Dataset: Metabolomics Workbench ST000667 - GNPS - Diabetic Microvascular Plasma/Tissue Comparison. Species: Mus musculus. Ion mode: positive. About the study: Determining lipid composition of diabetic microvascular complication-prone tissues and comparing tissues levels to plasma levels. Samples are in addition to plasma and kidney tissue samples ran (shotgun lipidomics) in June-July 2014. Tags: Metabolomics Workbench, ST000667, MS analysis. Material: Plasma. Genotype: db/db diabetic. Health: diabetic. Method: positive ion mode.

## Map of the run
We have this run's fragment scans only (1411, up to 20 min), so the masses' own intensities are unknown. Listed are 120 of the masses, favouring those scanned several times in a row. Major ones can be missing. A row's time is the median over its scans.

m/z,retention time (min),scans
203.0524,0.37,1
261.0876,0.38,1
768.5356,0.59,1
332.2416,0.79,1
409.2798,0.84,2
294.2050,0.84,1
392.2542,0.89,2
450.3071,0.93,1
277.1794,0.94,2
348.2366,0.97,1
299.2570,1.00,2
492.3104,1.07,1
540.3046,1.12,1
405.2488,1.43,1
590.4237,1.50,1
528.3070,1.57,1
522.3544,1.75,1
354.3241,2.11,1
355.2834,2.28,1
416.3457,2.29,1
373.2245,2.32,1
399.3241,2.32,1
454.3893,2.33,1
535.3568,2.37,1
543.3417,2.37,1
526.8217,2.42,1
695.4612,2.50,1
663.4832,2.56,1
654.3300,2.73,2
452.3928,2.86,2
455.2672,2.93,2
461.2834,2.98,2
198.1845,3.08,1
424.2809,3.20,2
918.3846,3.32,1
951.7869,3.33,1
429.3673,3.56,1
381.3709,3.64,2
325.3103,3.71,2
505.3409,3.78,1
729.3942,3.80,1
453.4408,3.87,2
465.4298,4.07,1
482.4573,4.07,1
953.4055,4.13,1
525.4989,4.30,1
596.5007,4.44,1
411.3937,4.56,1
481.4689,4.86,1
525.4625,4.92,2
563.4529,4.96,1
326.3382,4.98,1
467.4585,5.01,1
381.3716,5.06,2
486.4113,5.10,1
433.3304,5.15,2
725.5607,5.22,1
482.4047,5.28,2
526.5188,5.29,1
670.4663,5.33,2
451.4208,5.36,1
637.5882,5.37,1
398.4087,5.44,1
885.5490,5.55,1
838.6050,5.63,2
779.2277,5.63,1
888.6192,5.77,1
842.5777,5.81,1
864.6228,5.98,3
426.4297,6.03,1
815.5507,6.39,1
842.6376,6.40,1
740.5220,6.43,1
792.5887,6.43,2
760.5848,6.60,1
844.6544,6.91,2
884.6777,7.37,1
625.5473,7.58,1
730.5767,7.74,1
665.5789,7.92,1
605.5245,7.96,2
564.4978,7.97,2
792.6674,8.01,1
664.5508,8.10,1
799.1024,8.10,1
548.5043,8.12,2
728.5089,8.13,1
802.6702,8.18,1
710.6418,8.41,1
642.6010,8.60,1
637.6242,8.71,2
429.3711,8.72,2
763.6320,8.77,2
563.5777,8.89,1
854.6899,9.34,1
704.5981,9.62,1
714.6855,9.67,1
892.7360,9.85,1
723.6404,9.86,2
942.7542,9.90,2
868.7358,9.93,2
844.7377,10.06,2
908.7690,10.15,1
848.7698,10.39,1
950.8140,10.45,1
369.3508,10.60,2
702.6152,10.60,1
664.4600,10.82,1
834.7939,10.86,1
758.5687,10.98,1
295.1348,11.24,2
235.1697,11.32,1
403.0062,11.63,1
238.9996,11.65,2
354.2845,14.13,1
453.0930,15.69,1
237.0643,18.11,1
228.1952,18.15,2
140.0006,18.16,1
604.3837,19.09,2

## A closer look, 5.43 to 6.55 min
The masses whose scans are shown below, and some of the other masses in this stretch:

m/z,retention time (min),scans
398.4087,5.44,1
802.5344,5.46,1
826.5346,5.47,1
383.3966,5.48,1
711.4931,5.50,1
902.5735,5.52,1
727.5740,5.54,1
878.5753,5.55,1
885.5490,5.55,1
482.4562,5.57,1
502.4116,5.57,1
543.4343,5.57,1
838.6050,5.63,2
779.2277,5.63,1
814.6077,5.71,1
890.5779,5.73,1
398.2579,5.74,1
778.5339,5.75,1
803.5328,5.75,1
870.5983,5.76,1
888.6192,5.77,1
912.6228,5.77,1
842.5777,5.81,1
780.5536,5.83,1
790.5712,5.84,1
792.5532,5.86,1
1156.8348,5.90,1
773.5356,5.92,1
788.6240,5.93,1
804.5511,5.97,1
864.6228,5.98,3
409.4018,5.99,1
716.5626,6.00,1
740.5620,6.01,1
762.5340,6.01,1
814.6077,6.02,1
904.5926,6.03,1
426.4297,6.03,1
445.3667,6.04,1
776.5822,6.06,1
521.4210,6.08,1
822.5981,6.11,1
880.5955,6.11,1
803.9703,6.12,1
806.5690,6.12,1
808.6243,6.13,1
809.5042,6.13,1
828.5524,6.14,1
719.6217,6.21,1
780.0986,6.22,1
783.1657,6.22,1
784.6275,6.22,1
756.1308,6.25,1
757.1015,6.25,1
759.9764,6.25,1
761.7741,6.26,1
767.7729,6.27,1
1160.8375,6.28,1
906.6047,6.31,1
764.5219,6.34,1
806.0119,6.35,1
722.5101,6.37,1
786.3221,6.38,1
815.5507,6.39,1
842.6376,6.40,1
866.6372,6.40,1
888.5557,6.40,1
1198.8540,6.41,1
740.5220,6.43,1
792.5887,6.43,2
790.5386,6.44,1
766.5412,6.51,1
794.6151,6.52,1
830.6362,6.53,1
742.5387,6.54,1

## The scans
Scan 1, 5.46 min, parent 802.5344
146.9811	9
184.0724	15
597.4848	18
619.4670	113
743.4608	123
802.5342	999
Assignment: Likely the lipid PC 36:5 (C44H78NO8P, [M+Na]+).
Assigned peaks: 146.9811 C2H5NaO4P+; 743.4608 C41H69NaO8P+; 802.5342 precursor

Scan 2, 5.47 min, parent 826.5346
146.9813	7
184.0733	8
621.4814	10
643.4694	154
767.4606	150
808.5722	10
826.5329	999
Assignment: C46H78NNaO8P+; most likely C46H78NO8P as [M+Na]+. No structure assigned. Class: Glycerophospholipids.
Assigned peaks: 146.9813 C2H5NaO4P+; 767.4606 C43H69NaO8P+; 826.5329 precursor

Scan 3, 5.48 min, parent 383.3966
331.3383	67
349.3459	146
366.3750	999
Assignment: Composition C24H51N2O+; not identified further.
Assigned peaks: 366.3750 C24H48NO+

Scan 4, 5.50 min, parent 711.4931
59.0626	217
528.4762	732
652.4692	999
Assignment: Best ion formula, uncertain: C42H67N2O7+. This ion alone may not settle the call.
Assigned peaks: 652.4692 C41H64O6+•

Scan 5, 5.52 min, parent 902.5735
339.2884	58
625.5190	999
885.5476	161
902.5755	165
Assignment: C47H85NO13P+; most likely C47H81O13P as [M+NH4]+. No structure assigned. Class: Glycerophospholipids.
Assigned peaks: 339.2884 C21H39O3+; 885.5476 C47H82O13P+; 902.5755 precursor

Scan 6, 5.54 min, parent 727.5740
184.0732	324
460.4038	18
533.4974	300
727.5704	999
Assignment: sphingomyelin; SM 36:3;O2; C41H79N2O6P; [M+H]+.
Assigned peaks: 184.0732 C5H15NO4P+; 727.5704 precursor

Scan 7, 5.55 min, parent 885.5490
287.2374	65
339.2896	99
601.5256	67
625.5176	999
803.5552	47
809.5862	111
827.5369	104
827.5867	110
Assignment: Elutes with scan 5, and together they fit one molecule, C47H81O13P, as [M+NH4]+ there and [M+H]+ here. That would make the ion C47H82O13P+.
Assigned peaks: 287.2374 C20H31O+; 339.2896 C21H39O3+

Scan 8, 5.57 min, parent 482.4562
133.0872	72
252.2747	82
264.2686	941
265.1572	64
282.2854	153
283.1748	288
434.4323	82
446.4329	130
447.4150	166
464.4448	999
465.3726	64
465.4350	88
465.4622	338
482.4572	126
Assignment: Tentatively the lipid Cer 30:1;O2 (C30H59NO3, [M+H]+). A better scan would help confirm this.
Assigned peaks: 264.2686 C18H34N+; 464.4448 C30H58NO2+; 482.4572 precursor

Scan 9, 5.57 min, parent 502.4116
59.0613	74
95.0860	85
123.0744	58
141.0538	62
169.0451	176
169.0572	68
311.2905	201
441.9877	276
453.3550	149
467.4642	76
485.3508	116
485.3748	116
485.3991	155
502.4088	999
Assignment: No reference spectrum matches. Formula: undetermined. Low-mass fragments fit 95.0860 C7H11+, 59.0613 C2H7N2+.

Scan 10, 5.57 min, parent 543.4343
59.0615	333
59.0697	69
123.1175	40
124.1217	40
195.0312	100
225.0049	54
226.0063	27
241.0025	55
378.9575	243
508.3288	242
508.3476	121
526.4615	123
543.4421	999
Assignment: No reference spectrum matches. Formula: undetermined. Low-mass fragments fit 123.1175 C9H15+, 59.0615 C2H7N2+.

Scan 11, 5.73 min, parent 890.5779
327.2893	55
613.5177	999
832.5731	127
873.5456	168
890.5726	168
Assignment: Lipid: PI 37:4 (C46H81O13P, [M+NH4]+).
Assigned peaks: 327.2893 C20H39O3+; 613.5177 C40H69O4+; 832.5731 C44H83NO11P+; 873.5456 C46H82O13P+; 890.5726 precursor

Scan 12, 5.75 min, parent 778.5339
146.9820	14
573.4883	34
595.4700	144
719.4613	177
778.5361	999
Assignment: Best ion formula, uncertain: C42H78NNaO8P+.
Assigned peaks: 146.9820 C2H5NaO4P+; 719.4613 C39H69NaO8P+; 778.5361 precursor

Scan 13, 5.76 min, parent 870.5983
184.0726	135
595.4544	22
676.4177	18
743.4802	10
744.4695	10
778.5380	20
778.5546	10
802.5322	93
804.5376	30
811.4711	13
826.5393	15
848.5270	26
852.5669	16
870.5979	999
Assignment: Best ion formula, uncertain: C51H85NO8P+.
Assigned peaks: 184.0726 C5H15NO4P+; 778.5380 C44H77NO8P+; 778.5546 C48H77NO5P+; 802.5322 C50H75O6P+•; 826.5393 C48H77NO8P+; 852.5669 C51H81O8P+•; 870.5979 precursor

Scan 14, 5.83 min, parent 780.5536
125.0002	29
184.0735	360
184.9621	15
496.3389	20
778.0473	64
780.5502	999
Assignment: PC 36:5, C44H78NO8P, [M+H]+; phosphatidylcholine by its class-specific fragments. Only the total of carbons and double bonds is known.
Assigned peaks: 125.0002 C2H6O4P+; 184.0735 C5H15NO4P+; 496.3389 C24H51NO7P+; 780.5502 precursor

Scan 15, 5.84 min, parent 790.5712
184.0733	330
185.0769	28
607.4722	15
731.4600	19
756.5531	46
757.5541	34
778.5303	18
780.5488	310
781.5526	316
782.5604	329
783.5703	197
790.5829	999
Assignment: Level 3: PC O-38:7 | C46H80NO7P | [M+H]+.
Assigned peaks: 184.0733 C5H15NO4P+; 790.5829 precursor

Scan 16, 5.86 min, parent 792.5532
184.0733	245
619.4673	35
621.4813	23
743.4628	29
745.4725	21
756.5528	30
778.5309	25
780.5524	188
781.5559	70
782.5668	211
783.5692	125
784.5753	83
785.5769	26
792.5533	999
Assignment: Composition C45H79NO8P+; not identified further.

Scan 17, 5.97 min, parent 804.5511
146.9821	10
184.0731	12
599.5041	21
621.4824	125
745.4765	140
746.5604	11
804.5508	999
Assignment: C44H80NNaO8P+; most likely C44H80NO8P as [M+Na]+. No structure assigned. Class: Glycerophospholipids.
Assigned peaks: 146.9821 C2H5NaO4P+; 745.4765 C41H71NaO8P+; 804.5508 precursor

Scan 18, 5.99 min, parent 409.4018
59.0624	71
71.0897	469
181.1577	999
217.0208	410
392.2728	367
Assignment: Best ion formula, uncertain: C27H53O2+. This ion alone may not settle the call.

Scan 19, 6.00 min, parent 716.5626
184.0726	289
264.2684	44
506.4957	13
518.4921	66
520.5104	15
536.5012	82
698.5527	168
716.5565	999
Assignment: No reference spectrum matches. Formula: undetermined. Precursor loses H2O to 698.5527, C6H12O6 to 536.5012.

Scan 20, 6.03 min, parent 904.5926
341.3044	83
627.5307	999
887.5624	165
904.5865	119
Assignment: C47H87NO13P+; most likely C47H83O13P as [M+NH4]+. No structure assigned. Class: Glycerophospholipids.
Assigned peaks: 341.3044 C21H41O3+; 887.5624 C47H84O13P+; 904.5865 precursor

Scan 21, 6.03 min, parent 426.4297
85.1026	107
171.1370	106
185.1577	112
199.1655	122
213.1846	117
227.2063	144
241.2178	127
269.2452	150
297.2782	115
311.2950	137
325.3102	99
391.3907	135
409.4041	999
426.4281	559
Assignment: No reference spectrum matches. Tentative formulas, best first: C27H56NO2+ 0.81. Under C27H56NO2+: assigned product ions: 409.4041 C27H53O2+, 325.3102 C21H41O2+, 311.2950 C20H39O2+, 297.2782 C19H37O2+, 241.2178 C15H29O2+, 213.1846 C13H25O2+. Precursor loses NH3 to 409.4041.

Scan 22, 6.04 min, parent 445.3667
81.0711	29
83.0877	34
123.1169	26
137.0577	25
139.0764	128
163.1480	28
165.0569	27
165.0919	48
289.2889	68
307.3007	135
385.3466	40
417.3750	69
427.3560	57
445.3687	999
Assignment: Composition C29H49O3+; not identified further.
Assigned peaks: 81.0711 C6H9+; 123.1169 C9H15+; 139.0764 C8H11O2+; 163.1480 C12H19+; 165.0919 C10H13O2+; 289.2889 C21H37+; 307.3007 C21H39O+; 385.3466 C27H45O+; 417.3750 C28H49O2+; 427.3560 C29H47O2+; 445.3687 precursor

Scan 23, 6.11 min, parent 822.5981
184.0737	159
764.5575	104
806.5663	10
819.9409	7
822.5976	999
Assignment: Formula only (level 4): ion C47H85NO8P+; adduct uncertain.
Assigned peaks: 184.0737 C5H15NO4P+; 764.5575 C44H79NO7P+; 806.5663 C46H81NO8P+; 822.5976 precursor

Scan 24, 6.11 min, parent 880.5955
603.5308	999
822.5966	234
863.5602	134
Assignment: C45H87NO13P+; most likely C45H83O13P as [M+NH4]+. No structure assigned. Class: Glycerophospholipids.

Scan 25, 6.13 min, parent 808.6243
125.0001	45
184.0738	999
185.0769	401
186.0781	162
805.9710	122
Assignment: The ion is best explained as C47H87NO7P+.
Assigned peaks: 125.0001 C2H6O4P+; 184.0738 C5H15NO4P+

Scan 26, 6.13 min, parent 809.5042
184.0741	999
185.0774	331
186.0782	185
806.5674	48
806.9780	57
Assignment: Best ion formula, uncertain: C43H74N2O10P+. This ion alone may not settle the call.
Assigned peaks: 184.0741 C5H15NO4P+

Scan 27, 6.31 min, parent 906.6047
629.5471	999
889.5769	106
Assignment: [M+NH4]+ of PI 38:3, C47H85O13P (rule-based lipid annotation). Only the total of carbons and double bonds is known.
Assigned peaks: 889.5769 C47H86O13P+

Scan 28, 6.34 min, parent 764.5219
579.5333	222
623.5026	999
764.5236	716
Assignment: Composition C43H75NO8P+; not identified further.

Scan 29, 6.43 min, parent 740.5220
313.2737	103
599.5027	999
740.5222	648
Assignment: Composition C41H75NO8P+; not identified further. Class: Glycerophospholipids.
Assigned peaks: 313.2737 C19H37O3+; 599.5027 C39H67O4+; 740.5222 precursor

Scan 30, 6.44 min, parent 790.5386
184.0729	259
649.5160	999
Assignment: Best ion formula, uncertain: C45H77NO8P+.

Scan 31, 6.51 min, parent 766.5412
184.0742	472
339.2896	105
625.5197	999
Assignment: Composition C43H77NO8P+; not identified further. Class: Glycerophospholipids.
Assigned peaks: 184.0742 C5H15NO4P+; 339.2896 C21H39O3+; 625.5197 C41H69O4+

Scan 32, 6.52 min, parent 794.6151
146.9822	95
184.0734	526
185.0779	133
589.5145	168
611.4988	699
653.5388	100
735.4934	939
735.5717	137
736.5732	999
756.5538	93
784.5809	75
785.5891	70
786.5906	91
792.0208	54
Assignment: Best ion formula, uncertain: C43H86N3NaO6P+. This ion alone may not settle the call.

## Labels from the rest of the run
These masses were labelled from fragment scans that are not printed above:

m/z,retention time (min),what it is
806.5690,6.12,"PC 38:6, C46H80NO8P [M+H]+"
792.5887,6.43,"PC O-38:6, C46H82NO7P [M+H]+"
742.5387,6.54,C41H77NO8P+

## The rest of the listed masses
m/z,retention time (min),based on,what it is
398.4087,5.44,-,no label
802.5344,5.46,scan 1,"likely PC 36:5, C44H78NO8P [M+Na]+"
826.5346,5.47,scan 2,probably C46H78NO8P [M+Na]+
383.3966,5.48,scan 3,C24H51N2O+
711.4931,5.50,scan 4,tentatively C42H67N2O7+
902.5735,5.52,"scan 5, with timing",probably [M+NH4]+ of the molecule that gives 885.5490 (C47H81O13P)
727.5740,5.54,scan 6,"SM 36:3;O2, C41H79N2O6P [M+H]+"
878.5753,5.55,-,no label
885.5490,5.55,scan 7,probably C47H81O13P [M+H]+
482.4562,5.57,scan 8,"tentatively Cer 30:1;O2, C30H59NO3 [M+H]+"
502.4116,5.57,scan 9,no label
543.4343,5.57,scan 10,no label
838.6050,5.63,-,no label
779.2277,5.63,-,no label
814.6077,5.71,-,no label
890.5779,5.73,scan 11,"PI 37:4, C46H81O13P [M+NH4]+"
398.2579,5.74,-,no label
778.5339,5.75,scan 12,tentatively C42H78NNaO8P+
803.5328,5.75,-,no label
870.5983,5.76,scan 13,tentatively C51H85NO8P+
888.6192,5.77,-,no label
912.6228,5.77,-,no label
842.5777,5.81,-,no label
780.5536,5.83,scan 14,"PC 36:5, C44H78NO8P [M+H]+"
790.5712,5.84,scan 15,"PC O-38:7, C46H80NO7P [M+H]+"
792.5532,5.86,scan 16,probably C45H79NO8P+
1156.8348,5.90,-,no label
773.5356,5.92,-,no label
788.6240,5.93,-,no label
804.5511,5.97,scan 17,probably C44H80NO8P [M+Na]+
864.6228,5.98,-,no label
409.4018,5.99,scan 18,tentatively C27H53O2+
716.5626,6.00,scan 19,no label
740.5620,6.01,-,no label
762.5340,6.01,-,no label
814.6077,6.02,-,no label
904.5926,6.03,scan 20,probably C47H83O13P [M+NH4]+
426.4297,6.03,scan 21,no label
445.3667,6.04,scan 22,C29H49O3+
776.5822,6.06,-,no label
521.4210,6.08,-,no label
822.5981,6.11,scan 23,C47H85NO8P+
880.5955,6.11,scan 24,probably C45H83O13P [M+NH4]+
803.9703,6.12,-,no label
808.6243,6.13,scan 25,C47H87NO7P+
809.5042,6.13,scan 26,tentatively C43H74N2O10P+
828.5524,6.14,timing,probably [M+Na]+ of the molecule that gives 806.5690 (PC 38:6)
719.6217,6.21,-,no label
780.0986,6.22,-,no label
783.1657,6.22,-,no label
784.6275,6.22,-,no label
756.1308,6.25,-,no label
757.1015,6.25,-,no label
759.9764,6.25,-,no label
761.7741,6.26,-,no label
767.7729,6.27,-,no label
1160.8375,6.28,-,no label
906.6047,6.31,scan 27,"PI 38:3, C47H85O13P [M+NH4]+"
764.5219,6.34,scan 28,probably C43H75NO8P+
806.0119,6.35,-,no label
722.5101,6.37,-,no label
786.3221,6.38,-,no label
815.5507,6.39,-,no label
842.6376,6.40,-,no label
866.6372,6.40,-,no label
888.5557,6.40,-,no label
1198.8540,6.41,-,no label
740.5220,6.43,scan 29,C41H75NO8P+
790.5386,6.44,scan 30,tentatively C45H77NO8P+
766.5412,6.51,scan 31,C43H77NO8P+
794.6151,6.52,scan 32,tentatively C43H86N3NaO6P+
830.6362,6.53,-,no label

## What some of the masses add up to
- At 5.55 min, 2 masses probably come from one molecule, C47H81O13P: 885.5490 [M+H]+ and 902.5735 [M+NH4]+.
- At 6.12 min, 2 masses probably come from one molecule, PC 38:6 (C46H80NO8P): 806.5690 [M+H]+ and 828.5524 [M+Na]+.